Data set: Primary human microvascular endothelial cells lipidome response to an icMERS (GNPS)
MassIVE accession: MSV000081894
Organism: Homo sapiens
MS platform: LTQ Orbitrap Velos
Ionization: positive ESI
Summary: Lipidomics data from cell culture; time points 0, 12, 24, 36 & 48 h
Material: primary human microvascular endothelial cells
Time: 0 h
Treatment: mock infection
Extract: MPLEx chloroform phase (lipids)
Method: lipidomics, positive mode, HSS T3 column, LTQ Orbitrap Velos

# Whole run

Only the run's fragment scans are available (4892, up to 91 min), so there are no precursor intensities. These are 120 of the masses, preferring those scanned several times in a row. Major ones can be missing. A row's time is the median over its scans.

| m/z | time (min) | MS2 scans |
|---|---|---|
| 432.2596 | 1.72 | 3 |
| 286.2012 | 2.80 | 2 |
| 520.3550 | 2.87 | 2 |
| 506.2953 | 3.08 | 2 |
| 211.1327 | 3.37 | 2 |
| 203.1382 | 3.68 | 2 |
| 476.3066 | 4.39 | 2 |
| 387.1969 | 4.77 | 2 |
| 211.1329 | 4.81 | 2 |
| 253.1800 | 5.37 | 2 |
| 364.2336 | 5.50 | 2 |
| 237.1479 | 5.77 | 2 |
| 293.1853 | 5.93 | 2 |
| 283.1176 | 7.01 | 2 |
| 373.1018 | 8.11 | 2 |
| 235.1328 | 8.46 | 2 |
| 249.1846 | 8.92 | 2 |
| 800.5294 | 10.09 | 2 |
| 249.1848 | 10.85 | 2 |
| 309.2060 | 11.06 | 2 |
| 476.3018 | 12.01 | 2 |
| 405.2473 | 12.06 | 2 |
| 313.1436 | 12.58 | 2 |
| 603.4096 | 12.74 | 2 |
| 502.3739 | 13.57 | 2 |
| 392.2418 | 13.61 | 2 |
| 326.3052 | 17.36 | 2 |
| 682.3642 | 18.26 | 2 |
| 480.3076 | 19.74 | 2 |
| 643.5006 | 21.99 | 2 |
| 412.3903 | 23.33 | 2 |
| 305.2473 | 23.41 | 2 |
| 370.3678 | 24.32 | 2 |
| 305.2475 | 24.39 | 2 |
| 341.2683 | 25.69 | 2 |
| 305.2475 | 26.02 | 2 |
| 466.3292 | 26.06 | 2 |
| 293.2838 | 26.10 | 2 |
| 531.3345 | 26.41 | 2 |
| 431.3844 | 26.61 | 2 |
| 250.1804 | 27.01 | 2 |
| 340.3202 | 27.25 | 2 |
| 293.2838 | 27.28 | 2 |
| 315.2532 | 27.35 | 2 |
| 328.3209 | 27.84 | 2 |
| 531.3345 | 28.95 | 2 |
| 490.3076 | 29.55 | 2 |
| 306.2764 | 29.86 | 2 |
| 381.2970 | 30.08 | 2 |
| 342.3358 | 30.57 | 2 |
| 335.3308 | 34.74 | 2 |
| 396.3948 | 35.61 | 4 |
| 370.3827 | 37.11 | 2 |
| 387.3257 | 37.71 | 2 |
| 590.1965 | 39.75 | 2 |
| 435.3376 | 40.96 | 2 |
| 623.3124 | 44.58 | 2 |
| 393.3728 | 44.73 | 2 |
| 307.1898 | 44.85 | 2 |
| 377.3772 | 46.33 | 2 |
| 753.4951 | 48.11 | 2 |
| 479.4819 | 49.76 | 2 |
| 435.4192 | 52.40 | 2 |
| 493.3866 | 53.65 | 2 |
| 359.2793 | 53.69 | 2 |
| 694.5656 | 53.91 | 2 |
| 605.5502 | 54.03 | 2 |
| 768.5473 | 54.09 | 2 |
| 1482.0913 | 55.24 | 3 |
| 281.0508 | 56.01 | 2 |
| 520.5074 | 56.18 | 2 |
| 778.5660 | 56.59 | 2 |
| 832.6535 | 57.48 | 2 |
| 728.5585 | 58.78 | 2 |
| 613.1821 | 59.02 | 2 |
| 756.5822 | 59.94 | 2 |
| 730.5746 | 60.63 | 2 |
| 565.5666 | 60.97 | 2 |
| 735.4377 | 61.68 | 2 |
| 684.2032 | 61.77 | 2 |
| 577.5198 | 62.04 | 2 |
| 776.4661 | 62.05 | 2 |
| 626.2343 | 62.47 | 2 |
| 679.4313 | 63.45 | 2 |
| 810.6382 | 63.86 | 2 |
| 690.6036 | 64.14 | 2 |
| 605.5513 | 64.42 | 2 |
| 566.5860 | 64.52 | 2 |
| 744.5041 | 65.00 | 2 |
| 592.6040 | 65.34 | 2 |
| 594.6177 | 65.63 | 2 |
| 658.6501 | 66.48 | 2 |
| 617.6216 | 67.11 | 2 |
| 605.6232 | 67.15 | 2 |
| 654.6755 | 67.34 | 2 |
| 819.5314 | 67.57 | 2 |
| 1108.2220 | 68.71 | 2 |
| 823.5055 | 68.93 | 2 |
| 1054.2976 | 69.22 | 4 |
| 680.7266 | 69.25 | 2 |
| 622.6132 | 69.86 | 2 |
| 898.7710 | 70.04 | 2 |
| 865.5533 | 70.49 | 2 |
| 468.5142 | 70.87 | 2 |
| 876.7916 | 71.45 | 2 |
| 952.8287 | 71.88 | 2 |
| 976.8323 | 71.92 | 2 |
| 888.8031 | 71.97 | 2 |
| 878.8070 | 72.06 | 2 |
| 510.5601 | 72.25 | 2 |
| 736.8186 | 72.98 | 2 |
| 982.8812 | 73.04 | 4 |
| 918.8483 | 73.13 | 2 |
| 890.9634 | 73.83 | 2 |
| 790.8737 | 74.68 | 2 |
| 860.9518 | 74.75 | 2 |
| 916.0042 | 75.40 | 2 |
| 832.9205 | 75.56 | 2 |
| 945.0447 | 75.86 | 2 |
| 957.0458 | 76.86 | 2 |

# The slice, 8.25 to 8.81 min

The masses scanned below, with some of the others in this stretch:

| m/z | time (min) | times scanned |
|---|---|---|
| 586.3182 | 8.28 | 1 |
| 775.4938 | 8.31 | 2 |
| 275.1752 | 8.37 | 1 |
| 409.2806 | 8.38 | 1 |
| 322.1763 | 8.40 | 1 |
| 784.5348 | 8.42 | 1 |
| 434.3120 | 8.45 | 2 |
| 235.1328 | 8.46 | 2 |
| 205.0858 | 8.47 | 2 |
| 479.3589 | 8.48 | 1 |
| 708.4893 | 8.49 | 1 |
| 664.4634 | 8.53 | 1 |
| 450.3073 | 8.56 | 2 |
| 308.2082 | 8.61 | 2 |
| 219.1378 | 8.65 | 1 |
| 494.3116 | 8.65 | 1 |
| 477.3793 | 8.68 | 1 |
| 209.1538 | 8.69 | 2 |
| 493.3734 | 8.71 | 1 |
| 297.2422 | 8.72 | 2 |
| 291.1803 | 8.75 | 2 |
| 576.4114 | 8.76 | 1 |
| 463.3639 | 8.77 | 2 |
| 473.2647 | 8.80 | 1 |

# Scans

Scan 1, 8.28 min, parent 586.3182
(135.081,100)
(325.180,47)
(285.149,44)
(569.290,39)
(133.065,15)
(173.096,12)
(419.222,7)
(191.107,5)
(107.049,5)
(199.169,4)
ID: Tentatively CC(C)(c1ccc(O)cc1)c1ccc(OCC(O)COc2ccc(C(C)(C)c3ccc(OCC4CO4)cc3)cc2)cc1 or a related isomer (C36H40O6, [M+NH4]+). Estimated probability 0.50. Likely class: Benzene and substituted derivatives.
Ranked candidates for C36H40O6 [M+NH4]+: CC(C)(c1ccc(O)cc1)c1ccc(OCC(O)COc2ccc(C(C)(C)c3ccc(OCC4CO4)cc3)cc2)cc1 (0.39); CC1(C)c2ccc(cc2)OCC(O)COc2ccc(cc2)C(C)(C)c2ccc(cc2)OCC(O)COc2ccc1cc2 (0.32); none of these (0.29)
Peak formulas, by exact mass: m/z 107.049 C7H7O+; m/z 133.065 C9H9O+; m/z 135.081 C9H11O+; m/z 173.096 C12H13O+; m/z 191.107 C12H15O2+; m/z 285.149 C18H21O3+; m/z 325.180 C21H25O3+; m/z 419.222 C27H31O4+; m/z 569.290 C36H41O6+

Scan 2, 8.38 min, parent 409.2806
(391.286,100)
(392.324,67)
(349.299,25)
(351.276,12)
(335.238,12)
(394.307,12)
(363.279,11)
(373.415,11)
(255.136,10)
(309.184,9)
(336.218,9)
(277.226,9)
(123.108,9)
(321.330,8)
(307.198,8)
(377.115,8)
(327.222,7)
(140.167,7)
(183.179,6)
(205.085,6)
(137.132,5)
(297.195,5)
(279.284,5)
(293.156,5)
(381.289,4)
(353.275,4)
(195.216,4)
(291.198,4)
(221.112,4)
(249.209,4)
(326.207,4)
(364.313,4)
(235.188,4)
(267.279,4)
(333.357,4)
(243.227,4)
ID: Tentative composition C21H37N4O4+. This ion alone may not settle the call. Some main peaks are unassigned, so the spectrum may be mixed.

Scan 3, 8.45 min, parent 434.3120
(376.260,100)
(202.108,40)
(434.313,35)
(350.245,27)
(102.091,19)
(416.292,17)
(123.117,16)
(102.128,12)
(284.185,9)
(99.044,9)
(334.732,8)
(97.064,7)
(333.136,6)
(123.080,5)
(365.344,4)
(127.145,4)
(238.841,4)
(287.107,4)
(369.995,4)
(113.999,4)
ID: Low-mass fragments fit 123.117 C9H15+, 102.128 C6H16N+, 102.091 C5H12NO+, 99.044 C5H7O2+.

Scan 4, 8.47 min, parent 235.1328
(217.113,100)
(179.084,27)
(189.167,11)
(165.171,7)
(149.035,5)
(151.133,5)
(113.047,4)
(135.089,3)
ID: Tentative composition C14H19O3+. This scan alone may not settle the call. Some main peaks are unassigned, so the spectrum may be mixed.

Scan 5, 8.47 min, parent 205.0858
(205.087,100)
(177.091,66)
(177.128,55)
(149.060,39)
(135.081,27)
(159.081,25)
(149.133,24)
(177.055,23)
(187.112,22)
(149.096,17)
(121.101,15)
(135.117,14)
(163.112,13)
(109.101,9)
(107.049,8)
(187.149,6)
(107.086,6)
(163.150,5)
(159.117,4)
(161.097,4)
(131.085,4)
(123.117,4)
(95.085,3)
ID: Tentative composition C12H13O3+. Estimated probability 0.71.
Peak formulas, by exact mass: m/z 107.049 C7H7O+; m/z 107.086 C8H11+; m/z 121.101 C9H13+; m/z 131.085 C10H11+; m/z 135.081 C9H11O+; m/z 149.060 C9H9O2+; m/z 149.096 C10H13O+; m/z 159.081 C11H11O+; m/z 161.097 C11H13O+; m/z 177.055 C10H9O3+; m/z 177.091 C11H13O2+; m/z 205.087 precursor

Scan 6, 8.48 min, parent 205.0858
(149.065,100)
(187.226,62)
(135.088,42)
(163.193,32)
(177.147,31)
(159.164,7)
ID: Tentative composition C12H13O3+. This scan alone may not settle the call. Some main peaks are unassigned, so the spectrum may be mixed.

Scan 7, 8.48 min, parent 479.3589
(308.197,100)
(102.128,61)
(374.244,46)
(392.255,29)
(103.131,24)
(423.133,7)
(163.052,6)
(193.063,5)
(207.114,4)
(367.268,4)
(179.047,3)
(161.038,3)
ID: Candidate ion formulas, none certain: C26H47N4O4+, score 0.22. Low-mass fragments fit 102.128 C6H16N+.

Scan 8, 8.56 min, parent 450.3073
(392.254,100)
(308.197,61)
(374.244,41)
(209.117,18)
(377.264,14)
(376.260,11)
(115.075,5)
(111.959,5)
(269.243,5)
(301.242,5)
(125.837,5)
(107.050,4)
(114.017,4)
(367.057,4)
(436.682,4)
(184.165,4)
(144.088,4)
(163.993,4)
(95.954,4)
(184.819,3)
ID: Not annotated.

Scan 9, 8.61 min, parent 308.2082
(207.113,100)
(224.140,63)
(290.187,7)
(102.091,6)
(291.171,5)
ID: Not annotated.

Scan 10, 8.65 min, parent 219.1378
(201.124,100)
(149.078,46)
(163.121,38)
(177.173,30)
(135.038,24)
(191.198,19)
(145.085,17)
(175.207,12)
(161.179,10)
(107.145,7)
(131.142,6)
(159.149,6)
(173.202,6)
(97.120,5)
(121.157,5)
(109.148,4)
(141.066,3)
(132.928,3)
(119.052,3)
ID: Composition C14H19O2+; not identified further. This scan alone may not settle the call. Some main peaks are unassigned, so the spectrum may be mixed.

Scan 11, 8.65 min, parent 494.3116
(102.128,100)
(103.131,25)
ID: Candidate ion formulas, none certain: C27H44NO7+, score 0.39. Low-mass fragments fit 102.128 C6H16N+.

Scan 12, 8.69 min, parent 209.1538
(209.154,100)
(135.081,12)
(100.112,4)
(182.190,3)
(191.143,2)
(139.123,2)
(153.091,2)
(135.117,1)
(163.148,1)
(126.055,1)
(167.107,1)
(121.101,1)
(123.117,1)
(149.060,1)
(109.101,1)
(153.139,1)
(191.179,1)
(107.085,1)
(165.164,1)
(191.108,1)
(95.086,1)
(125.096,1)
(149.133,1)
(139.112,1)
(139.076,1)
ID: Ion C13H21O2+, likely [M+H]+ of C13H20O2; structure open. Estimated probability 0.85.
Peak formulas, by exact mass: m/z 95.086 C7H11+; m/z 107.085 C8H11+; m/z 109.101 C8H13+; m/z 121.101 C9H13+; m/z 123.117 C9H15+; m/z 125.096 C8H13O+; m/z 135.081 C9H11O+; m/z 135.117 C10H15+; m/z 139.076 C8H11O2+; m/z 139.112 C9H15O+; m/z 149.133 C11H17+; m/z 153.091 C9H13O2+; m/z 163.148 C12H19+; m/z 165.164 C12H21+; m/z 167.107 C10H15O2+; m/z 191.143 C13H19O+; m/z 209.154 precursor

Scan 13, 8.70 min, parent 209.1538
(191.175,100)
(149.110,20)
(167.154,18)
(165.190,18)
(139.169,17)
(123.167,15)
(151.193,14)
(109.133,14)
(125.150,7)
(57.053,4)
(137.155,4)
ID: Composition C13H21O2+; not identified further. This scan alone may not settle the call. Some main peaks are unassigned, so the spectrum may be mixed.

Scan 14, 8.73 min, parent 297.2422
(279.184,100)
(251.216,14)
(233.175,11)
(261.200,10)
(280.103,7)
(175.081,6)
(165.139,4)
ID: Composition C18H33O3+; not identified further. This scan alone may not settle the call. Some main peaks are unassigned, so the spectrum may be mixed.

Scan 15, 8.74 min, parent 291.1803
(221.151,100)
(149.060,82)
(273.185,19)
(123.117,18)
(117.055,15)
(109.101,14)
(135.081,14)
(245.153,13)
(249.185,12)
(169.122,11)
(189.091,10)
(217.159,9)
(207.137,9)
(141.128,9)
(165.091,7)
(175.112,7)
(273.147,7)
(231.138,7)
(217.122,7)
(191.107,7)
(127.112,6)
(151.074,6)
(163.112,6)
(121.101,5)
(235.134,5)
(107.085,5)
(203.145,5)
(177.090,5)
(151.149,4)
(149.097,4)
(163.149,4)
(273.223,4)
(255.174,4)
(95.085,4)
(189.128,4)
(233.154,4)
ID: Low-mass fragments fit 169.122 C10H17O2+, 141.128 C9H17O+, 127.112 C8H15O+, 123.117 C9H15+, 117.055 C5H9O3+, 109.101 C8H13+.

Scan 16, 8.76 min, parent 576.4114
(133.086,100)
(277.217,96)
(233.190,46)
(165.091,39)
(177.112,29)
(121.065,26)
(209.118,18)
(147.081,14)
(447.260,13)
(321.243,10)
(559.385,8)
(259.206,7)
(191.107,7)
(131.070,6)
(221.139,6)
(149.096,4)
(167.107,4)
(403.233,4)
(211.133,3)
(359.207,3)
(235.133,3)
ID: [M+NH4]+ of C30H54O9; best candidate, uncertain: Anapoe-X-114, CC(C)(C)CC(C)(C)c1ccc(OCCOCCOCCOCCOCCOCCOCCOCCO)cc1. Estimated probability 0.61. Likely class: Benzene and substituted derivatives.
Ranked candidates for C30H54O9 [M+NH4]+: Anapoe-X-114, CC(C)(C)CC(C)(C)c1ccc(OCCOCCOCCOCCOCCOCCOCCOCCO)cc1 (0.61); none of these (0.39)
Peak formulas, by exact mass: m/z 121.065 C8H9O+; m/z 131.070 C6H11O3+; m/z 133.086 C6H13O3+; m/z 147.081 C10H11O+; m/z 149.096 C10H13O+; m/z 165.091 C10H13O2+; m/z 177.112 C8H17O4+; m/z 191.107 C12H15O2+; m/z 209.118 C12H17O3+; m/z 221.139 C10H21O5+; m/z 233.190 C16H25O+; m/z 259.206 C18H27O+; m/z 277.217 C18H29O2+; m/z 447.260 C22H39O9+; m/z 559.385 C30H55O9+

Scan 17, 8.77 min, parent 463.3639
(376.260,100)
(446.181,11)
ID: Candidate ion formulas, none certain: C26H47N4O3+, score 0.21.

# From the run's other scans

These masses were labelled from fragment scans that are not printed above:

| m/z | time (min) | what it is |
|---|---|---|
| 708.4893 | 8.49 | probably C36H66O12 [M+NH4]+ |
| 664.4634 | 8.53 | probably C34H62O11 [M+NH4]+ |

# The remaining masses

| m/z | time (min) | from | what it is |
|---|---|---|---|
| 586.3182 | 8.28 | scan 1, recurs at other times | tentatively CC(C)(c1ccc(O)cc1)c1ccc(OCC(O)COc2ccc(C(C)(C)c3ccc(OCC4CO4)cc3)cc2)cc1 or an isomer, C36H40O6 [M+NH4]+, usually a lab contaminant (perhaps background, or a peak's tail) |
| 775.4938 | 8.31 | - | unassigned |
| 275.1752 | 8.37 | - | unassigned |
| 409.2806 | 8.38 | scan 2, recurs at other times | tentatively C21H37N4O4+ (the spectrum may be mixed) (perhaps background, or a peak's tail) |
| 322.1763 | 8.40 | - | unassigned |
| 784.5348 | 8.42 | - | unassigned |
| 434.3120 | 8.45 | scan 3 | unassigned |
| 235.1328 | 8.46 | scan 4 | tentatively C14H19O3+ (the spectrum may be mixed) |
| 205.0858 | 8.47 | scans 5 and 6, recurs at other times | tentatively C12H13O3+ (perhaps background, or a peak's tail) |
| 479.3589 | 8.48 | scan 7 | unassigned |
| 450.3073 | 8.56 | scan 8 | unassigned |
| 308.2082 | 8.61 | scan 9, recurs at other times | unassigned (perhaps background, or a peak's tail) |
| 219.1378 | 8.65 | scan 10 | probably C14H19O2+ (the spectrum may be mixed) |
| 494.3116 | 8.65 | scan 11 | unassigned |
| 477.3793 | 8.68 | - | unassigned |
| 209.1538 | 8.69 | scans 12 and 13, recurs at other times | probably C13H20O2 [M+H]+ (perhaps background, or a peak's tail) |
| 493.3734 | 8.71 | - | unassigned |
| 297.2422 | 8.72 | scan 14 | probably C18H33O3+ (the spectrum may be mixed) |
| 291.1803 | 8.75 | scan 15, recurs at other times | unassigned (perhaps background, or a peak's tail) |
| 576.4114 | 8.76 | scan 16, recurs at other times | tentatively Anapoe-X-114, C30H54O9 [M+NH4]+, usually a lab contaminant (perhaps background, or a peak's tail) |
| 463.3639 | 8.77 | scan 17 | unassigned |
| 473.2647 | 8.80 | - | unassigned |